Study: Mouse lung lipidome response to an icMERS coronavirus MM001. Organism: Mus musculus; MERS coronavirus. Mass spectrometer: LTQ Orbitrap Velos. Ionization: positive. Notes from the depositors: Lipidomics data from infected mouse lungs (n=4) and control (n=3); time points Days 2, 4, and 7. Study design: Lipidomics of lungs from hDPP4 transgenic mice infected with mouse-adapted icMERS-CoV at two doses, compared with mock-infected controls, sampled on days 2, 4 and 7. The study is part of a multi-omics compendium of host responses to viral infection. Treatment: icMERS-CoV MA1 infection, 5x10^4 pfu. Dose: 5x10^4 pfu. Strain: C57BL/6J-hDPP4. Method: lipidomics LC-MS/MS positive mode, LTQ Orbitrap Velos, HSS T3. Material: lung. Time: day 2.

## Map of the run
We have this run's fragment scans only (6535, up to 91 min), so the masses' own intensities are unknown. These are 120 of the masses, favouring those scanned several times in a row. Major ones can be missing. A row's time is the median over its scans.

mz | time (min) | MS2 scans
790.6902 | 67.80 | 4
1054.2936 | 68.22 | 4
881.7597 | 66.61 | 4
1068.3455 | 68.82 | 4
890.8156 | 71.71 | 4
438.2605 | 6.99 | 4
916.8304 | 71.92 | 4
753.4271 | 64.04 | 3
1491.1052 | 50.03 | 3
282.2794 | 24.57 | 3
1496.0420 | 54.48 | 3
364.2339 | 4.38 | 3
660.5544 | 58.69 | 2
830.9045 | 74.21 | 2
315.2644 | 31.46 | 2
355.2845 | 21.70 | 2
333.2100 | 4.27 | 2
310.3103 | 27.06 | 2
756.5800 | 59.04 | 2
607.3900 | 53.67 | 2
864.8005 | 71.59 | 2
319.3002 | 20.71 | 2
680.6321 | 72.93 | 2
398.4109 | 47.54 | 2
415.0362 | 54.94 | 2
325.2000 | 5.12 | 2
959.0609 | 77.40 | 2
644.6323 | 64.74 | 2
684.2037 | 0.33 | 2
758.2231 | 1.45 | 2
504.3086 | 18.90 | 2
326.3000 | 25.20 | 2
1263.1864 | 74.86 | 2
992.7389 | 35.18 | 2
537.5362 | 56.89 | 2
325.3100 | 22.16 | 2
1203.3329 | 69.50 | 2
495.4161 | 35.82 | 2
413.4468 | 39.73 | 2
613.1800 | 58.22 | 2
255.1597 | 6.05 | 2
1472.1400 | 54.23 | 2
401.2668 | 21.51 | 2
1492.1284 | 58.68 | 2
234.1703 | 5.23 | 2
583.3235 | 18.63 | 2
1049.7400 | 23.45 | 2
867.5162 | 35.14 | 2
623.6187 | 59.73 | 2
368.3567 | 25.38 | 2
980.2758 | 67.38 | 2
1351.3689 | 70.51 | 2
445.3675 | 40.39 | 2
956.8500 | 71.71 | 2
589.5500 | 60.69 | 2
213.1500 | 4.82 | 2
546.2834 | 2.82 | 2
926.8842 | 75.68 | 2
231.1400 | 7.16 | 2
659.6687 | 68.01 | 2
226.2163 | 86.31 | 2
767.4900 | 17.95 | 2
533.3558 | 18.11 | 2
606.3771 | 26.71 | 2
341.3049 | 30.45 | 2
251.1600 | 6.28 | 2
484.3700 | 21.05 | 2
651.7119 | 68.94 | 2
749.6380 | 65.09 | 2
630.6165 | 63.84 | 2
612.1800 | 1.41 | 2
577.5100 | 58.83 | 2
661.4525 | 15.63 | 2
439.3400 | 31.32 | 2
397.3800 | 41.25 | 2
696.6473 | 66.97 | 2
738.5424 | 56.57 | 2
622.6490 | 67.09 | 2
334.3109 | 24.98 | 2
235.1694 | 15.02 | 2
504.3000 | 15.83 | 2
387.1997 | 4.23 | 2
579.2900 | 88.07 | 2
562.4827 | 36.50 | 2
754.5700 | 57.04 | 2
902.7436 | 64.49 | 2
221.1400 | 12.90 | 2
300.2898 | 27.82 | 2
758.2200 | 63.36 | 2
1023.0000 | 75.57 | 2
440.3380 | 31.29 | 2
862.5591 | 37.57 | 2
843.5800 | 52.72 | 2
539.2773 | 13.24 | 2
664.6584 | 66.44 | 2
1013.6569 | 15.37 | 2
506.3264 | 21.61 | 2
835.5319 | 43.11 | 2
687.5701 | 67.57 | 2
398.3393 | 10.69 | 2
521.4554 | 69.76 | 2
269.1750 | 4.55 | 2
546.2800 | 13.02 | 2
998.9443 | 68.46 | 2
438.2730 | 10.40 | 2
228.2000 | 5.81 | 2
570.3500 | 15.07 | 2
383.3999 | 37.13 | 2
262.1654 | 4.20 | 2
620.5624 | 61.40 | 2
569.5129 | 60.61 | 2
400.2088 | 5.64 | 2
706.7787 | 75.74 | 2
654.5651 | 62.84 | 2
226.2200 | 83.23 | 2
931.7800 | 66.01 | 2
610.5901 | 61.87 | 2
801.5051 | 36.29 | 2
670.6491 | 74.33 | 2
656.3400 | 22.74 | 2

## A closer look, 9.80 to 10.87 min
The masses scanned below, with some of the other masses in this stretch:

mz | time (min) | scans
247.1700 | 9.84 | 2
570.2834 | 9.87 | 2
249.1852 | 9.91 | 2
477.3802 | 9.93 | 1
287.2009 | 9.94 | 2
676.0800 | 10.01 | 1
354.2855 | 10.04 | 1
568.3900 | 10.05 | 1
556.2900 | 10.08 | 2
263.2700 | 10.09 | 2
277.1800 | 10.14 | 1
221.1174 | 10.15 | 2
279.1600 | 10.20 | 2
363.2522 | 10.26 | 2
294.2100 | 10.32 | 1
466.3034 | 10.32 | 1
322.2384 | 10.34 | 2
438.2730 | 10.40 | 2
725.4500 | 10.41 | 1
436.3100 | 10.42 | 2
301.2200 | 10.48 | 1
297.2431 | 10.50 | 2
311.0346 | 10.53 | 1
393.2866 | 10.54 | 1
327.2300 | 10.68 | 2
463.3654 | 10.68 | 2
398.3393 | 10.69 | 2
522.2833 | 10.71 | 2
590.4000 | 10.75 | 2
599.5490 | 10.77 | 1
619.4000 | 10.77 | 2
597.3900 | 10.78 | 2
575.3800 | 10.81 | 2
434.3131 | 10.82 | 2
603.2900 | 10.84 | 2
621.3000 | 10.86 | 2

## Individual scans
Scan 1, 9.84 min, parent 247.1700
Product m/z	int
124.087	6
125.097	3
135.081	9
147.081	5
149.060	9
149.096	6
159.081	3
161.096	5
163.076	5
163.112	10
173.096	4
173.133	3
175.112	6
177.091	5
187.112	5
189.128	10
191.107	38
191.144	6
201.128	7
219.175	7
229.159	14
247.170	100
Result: Likely formula C16H22O2 ([M+H]+, ion C16H23O2+). (p = 0.74).
Annotated peaks: 247.170 C16H23O2+ (precursor); 229.159 C16H21O+ (loss of H2O); 219.175 C15H23O+ (loss of CO); 201.128 C14H17O+ (loss of C2H6O); 191.144 C13H19O+ (loss of C3H4O); 191.107 C12H15O2+ (loss of C4H8); 189.128 C13H17O+ (loss of C3H6O); 187.112 C13H15O+ (loss of C3H8O); 177.091 C11H13O2+ (loss of C5H10); 175.112 C12H15O+ (loss of C4H8O); 173.133 C13H17+ (loss of C3H6O2); 173.096 C12H13O+ (loss of C4H10O); 163.112 C11H15O+ (loss of C5H8O); 163.076 C10H11O2+ (loss of C6H12); 161.096 C11H13O+ (loss of C5H10O); 159.081 C11H11O+ (loss of C5H12O); 149.096 C10H13O+ (loss of C6H10O); 149.060 C9H9O2+ (loss of C7H14); 147.081 C10H11O+; 135.081 C9H11O+; 125.097 C8H13O+

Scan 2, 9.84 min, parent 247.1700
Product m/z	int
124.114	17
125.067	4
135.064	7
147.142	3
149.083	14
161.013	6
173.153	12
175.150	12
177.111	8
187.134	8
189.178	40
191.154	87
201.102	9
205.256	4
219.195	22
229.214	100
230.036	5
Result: Ion formula C16H23O2+; adduct and structure open. A better scan would help confirm this. Much of the strong signal is not assigned to this ion.

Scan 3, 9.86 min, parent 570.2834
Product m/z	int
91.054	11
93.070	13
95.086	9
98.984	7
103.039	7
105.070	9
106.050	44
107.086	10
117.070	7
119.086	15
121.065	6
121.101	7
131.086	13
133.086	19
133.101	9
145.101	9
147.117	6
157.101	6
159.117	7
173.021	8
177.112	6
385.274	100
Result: [M+H]+ of LPS 22:6, C28H44NO9P; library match, given at the level the spectrum supports.
Annotated peaks: 173.021 C3H10O6P+; 159.117 C12H15+; 157.101 C12H13+; 147.117 C11H15+; 145.101 C11H13+; 133.101 C10H13+; 131.086 C10H11+; 121.101 C9H13+; 119.086 C9H11+; 117.070 C9H9+; 107.086 C8H11+; 106.050 C3H8NO3+; 105.070 C8H9+; 98.984 H4O4P+; 95.086 C7H11+; 93.070 C7H9+; 91.054 C7H7+

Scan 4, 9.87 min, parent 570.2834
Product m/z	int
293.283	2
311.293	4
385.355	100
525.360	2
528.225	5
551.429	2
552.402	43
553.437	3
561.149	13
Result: Ion formula C28H45NO9P+; adduct and structure open. A better scan would help confirm this. Much of the strong signal is not assigned to this ion.

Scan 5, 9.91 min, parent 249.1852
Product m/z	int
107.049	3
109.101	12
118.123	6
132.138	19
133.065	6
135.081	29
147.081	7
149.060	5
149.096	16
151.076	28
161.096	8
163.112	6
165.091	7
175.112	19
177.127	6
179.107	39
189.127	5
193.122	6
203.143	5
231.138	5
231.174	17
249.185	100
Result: Likely formula C16H24O2 ([M+H]+, ion C16H25O2+). (p = 0.96).
Annotated peaks: 249.185 C16H25O2+ (precursor); 231.174 C16H23O+ (loss of H2O); 203.143 C14H19O+ (loss of C2H6O); 193.122 C12H17O2+ (loss of C4H8); 189.127 C13H17O+ (loss of C3H8O); 179.107 C11H15O2+ (loss of C5H10); 177.127 C12H17O+ (loss of C4H8O); 175.112 C12H15O+ (loss of C4H10O); 165.091 C10H13O2+ (loss of C6H12); 163.112 C11H15O+ (loss of C5H10O); 161.096 C11H13O+ (loss of C5H12O); 151.076 C9H11O2+ (loss of C7H14); 149.096 C10H13O+; 149.060 C9H9O2+; 147.081 C10H11O+; 135.081 C9H11O+; 133.065 C9H9O+; 109.101 C8H13+; 107.049 C7H7O+

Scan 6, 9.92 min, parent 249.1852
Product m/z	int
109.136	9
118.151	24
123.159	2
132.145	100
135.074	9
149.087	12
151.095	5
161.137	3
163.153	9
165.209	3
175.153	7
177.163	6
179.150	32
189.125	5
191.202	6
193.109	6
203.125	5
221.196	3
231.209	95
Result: Ion formula C16H25O2+; adduct and structure open. A better scan would help confirm this. Much of the strong signal is not assigned to this ion.

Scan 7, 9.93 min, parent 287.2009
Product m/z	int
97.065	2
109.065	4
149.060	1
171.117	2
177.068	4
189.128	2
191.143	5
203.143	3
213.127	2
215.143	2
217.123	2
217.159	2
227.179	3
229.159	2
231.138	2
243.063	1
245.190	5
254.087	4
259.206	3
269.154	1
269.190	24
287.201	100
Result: Ion formula C19H27O2+; adduct and structure open. (p = 1.00).
Annotated peaks: 287.201 C19H27O2+ (precursor); 269.190 C19H25O+ (loss of H2O); 259.206 C18H27O+ (loss of CO); 245.190 C17H25O+ (loss of C2H2O); 231.138 C15H19O2+ (loss of C4H8); 229.159 C16H21O+ (loss of C3H6O); 227.179 C17H23+ (loss of C2H4O2); 217.159 C15H21O+ (loss of C4H6O); 217.123 C14H17O2+ (loss of C5H10); 215.143 C15H19O+ (loss of C4H8O); 213.127 C15H17O+ (loss of C4H10O); 203.143 C14H19O+ (loss of C5H8O); 191.143 C13H19O+ (loss of C6H8O); 189.128 C13H17O+ (loss of C6H10O); 171.117 C13H15+; 149.060 C9H9O2+; 109.065 C7H9O+; 97.065 C6H9O+

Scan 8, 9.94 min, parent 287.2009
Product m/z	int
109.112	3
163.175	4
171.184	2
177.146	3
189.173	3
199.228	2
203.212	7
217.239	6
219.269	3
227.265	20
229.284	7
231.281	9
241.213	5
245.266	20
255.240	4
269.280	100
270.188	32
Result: Ion formula C19H27O2+; adduct and structure open. A better scan would help confirm this. Much of the strong signal is not assigned to this ion.

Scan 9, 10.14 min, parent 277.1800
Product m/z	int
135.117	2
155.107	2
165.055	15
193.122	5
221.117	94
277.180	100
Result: Likely formula C17H24O3 ([M+H]+, ion C17H25O3+). (p = 0.81).
Annotated peaks: 277.180 C17H25O3+ (precursor); 221.117 C13H17O3+ (loss of C4H8); 193.122 C12H17O2+ (loss of C5H8O); 165.055 C9H9O3+

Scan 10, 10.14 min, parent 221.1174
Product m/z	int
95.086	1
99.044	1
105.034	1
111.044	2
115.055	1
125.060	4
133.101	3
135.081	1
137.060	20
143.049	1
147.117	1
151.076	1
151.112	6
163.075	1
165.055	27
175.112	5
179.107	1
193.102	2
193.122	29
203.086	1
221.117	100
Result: Ion formula C13H17O3+; adduct and structure open. (p = 1.00).
Annotated peaks: 221.117 C13H17O3+ (precursor); 193.122 C12H17O2+ (loss of CO); 175.112 C12H15O+ (loss of CH2O2); 165.055 C9H9O3+ (loss of C4H8); 151.112 C10H15O+ (loss of C3H2O2); 137.060 C8H9O2+ (loss of C5H8O); 133.101 C10H13+ (loss of C3H4O3); 125.060 C7H9O2+ (loss of C6H8O); 115.055 C9H7+; 111.044 C6H7O2+

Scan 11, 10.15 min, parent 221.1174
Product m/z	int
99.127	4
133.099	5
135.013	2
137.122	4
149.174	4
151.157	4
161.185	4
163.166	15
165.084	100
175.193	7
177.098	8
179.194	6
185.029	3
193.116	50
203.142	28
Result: Ion formula C13H17O3+; adduct and structure open. A better scan would help confirm this. Much of the strong signal is not assigned to this ion.

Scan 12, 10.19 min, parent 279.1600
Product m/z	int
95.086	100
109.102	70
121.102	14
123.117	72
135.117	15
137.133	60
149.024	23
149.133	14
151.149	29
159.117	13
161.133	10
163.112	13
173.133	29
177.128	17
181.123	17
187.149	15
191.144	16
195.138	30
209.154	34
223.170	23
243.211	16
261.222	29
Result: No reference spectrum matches. Formula candidates: C16H23O4+, score 0.38. Fragments with one fitting formula: 173.133 C13H17+, 161.133 C12H17+, 159.117 C12H15+, 151.149 C11H19+, 149.133 C11H17+, 137.133 C10H17+, 135.117 C10H15+, 123.117 C9H15+, 121.102 C9H13+, 109.102 C8H13+, 95.086 C7H11+.

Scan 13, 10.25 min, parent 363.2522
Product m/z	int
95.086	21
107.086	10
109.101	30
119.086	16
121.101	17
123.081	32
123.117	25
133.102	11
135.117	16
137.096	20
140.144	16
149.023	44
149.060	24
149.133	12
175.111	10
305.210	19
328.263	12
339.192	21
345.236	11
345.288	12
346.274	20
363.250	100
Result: Tentative composition C22H35O4+. This spectrum alone may not be enough to confirm it. (p = 0.78).
Annotated peaks: 363.250 C22H35O4+ (precursor); 305.210 C19H29O3+ (loss of C3H6O); 175.111 C12H15O+; 149.133 C11H17+; 149.060 C9H9O2+; 149.023 C8H5O3+; 137.096 C9H13O+; 135.117 C10H15+; 133.102 C10H13+; 123.117 C9H15+; 123.081 C8H11O+; 121.101 C9H13+; 119.086 C9H11+; 109.101 C8H13+; 107.086 C8H11+; 95.086 C7H11+

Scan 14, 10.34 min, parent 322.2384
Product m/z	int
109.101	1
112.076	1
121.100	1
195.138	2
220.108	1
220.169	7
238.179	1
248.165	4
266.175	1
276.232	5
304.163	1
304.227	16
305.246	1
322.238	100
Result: Likely formula C19H31NO3 ([M+H]+, ion C19H32NO3+). (p = 0.72).
Annotated peaks: 322.238 C19H32NO3+ (precursor); 304.227 C19H30NO2+ (loss of H2O); 276.232 C18H30NO+ (loss of CH2O2); 266.175 C15H24NO3+ (loss of C4H8); 248.165 C15H22NO2+ (loss of C4H10O); 220.169 C14H22NO+; 195.138 C12H19O2+; 112.076 C6H10NO+; 109.101 C8H13+

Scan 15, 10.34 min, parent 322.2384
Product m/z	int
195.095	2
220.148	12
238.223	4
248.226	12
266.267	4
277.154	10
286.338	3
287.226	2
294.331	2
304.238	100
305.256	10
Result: Ion formula C19H32NO3+; adduct and structure open. A better scan would help confirm this. Much of the strong signal is not assigned to this ion.

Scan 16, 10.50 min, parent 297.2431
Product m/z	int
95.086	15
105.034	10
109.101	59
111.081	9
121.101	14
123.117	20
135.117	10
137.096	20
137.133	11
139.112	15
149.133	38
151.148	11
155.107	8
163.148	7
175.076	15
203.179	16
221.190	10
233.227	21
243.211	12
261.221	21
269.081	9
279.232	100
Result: Ion formula C18H33O3+; adduct and structure open. (p = 1.00).
Annotated peaks: 279.232 C18H31O2+ (loss of H2O); 261.221 C18H29O+ (loss of 2 H2O); 243.211 C18H27+ (loss of 3 H2O); 233.227 C17H29+ (loss of CH2O2 + H2O); 221.190 C15H25O+ (loss of C3H8O2); 203.179 C15H23+; 163.148 C12H19+; 155.107 C9H15O2+; 151.148 C11H19+; 149.133 C11H17+; 139.112 C9H15O+; 137.133 C10H17+; 137.096 C9H13O+; 135.117 C10H15+; 123.117 C9H15+; 121.101 C9H13+; 111.081 C7H11O+; 109.101 C8H13+; 105.034 C7H5O+; 95.086 C7H11+

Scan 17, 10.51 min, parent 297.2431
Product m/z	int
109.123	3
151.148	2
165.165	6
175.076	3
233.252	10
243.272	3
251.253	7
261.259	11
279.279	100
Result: Ion formula C18H33O3+; adduct and structure open. A better scan would help confirm this. Much of the strong signal is not assigned to this ion.

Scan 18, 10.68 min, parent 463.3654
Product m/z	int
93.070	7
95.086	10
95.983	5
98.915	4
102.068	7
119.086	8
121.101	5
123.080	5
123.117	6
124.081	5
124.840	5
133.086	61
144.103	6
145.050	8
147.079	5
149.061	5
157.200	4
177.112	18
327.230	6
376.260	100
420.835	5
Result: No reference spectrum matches. Formula: undetermined. Fragments with one fitting formula: 144.103 C7H14NO2+, 123.117 C9H15+, 119.086 C9H11+, 95.086 C7H11+, 93.070 C7H9+.

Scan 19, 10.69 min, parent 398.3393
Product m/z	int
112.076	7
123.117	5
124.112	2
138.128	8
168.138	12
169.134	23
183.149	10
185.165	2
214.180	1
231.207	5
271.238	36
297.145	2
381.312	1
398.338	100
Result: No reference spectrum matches. Formula candidates: C22H44N3O3+, score 0.66. The first would be C22H43N3O3 as [M+H]+. Assuming C22H44N3O3+: fragments: 271.238 C15H31N2O2+, 231.207 C12H27N2O2+, 185.165 C10H21N2O+, 183.149 C10H19N2O+, 169.134 C9H17N2O+, 168.138 C10H18NO+, 138.128 C9H16N+, 124.112 C8H14N+, 123.117 C9H15+, 112.076 C6H10NO+.

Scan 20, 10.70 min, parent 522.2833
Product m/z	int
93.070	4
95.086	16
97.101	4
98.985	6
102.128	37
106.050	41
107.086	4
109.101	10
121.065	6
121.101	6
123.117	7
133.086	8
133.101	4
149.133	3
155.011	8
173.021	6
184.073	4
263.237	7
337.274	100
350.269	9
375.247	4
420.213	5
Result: Likely the lipid LPS 18:2 (C24H44NO9P, [M+H]+). (p = 0.75).
Annotated peaks: 420.213 C19H35NO7P+; 350.269 C21H36NO3+; 337.274 C21H37O3+; 263.237 C18H31O+; 173.021 C3H10O6P+; 155.011 C3H8O5P+; 133.086 C6H13O3+; 123.117 C9H15+; 121.101 C9H13+; 121.065 C8H9O+; 109.101 C8H13+; 106.050 C3H8NO3+; 102.128 C6H16N+; 98.985 H4O4P+; 97.101 C7H13+; 95.086 C7H11+; 93.070 C7H9+

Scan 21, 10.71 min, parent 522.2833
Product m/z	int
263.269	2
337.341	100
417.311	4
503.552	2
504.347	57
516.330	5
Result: Ion formula C24H45NO9P+; adduct and structure open. A better scan would help confirm this. Much of the strong signal is not assigned to this ion.

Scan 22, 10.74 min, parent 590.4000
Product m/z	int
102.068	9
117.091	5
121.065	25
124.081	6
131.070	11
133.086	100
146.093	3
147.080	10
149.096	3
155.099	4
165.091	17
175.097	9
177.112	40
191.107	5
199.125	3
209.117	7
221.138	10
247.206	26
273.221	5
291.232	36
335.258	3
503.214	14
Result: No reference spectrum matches. Formula candidates: C29H56N3O9+, score 0.19.

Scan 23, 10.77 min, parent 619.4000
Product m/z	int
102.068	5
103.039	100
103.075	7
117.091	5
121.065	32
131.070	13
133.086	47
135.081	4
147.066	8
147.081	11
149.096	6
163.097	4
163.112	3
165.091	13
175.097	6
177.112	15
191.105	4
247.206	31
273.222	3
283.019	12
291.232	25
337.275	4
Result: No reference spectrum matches. Formula candidates: C39H55O6+, score 0.20; C36H59O6S+, score 0.13. Fragments with one fitting formula: 103.039 C4H7O3+.

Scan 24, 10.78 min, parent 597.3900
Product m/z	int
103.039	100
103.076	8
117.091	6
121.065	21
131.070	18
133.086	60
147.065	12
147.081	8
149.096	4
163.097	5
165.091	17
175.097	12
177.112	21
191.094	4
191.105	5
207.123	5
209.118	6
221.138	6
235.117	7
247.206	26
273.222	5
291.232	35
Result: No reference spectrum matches. Formula candidates: C33H58O7P+, score 0.30. Fragments with one fitting formula: 103.039 C4H7O3+.

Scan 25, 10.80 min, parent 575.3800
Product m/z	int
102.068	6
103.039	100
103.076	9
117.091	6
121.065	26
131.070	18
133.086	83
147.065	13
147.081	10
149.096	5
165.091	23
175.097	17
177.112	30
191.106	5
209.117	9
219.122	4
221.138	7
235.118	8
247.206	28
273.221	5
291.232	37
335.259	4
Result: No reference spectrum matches. Formula candidates: C30H55O10+, score 0.26. Fragments with one fitting formula: 103.039 C4H7O3+.

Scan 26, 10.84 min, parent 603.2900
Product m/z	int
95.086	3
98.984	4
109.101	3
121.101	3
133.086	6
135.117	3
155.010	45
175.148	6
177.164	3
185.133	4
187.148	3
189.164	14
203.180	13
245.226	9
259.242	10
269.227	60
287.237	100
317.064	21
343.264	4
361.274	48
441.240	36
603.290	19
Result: A weak lead: LPI 20:4, C29H49O12P, [M+H-H2O]+. (p = 0.57).
Annotated peaks: 603.290 C29H48O11P+ (precursor); 441.240 C23H38O6P+; 361.274 C23H37O3+; 343.264 C23H35O2+; 287.237 C20H31O+; 269.227 C20H29+; 259.242 C19H31+; 245.226 C18H29+; 203.180 C15H23+; 189.164 C14H21+; 185.133 C14H17+; 175.148 C13H19+; 155.010 C3H8O5P+; 133.086 C6H13O3+; 98.984 H4O4P+

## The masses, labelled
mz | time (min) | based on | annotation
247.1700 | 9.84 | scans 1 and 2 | probably C16H22O2 [M+H]+
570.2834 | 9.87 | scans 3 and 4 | putatively LPS 22:6, C28H44NO9P [M+H]+
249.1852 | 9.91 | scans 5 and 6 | probably C16H24O2 [M+H]+
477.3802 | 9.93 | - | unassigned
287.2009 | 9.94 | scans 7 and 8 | C19H27O2+
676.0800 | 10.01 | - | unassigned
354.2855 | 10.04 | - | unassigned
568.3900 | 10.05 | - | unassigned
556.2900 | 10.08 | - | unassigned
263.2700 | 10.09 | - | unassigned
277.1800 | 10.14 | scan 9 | probably C17H24O3 [M+H]+
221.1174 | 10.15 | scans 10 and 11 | C13H17O3+
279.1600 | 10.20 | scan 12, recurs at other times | unassigned (perhaps background, or a peak's tail)
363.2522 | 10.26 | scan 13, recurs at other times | tentatively C22H35O4+ (perhaps background, or a peak's tail)
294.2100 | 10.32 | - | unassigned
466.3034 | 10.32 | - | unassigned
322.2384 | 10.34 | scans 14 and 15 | probably C19H31NO3 [M+H]+
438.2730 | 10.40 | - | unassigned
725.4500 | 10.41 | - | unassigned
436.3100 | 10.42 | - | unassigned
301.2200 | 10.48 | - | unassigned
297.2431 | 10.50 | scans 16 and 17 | C18H33O3+
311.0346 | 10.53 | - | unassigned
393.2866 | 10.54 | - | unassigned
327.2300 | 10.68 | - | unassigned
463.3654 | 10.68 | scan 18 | unassigned
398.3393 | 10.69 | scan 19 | unassigned
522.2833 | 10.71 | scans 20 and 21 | likely LPS 18:2, C24H44NO9P [M+H]+
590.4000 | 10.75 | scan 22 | unassigned
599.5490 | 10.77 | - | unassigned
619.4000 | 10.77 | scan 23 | unassigned
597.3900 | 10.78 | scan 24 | unassigned
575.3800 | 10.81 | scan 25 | unassigned
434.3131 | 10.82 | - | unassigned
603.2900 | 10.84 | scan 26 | tentatively LPI 20:4, C29H49O12P [M+H-H2O]+
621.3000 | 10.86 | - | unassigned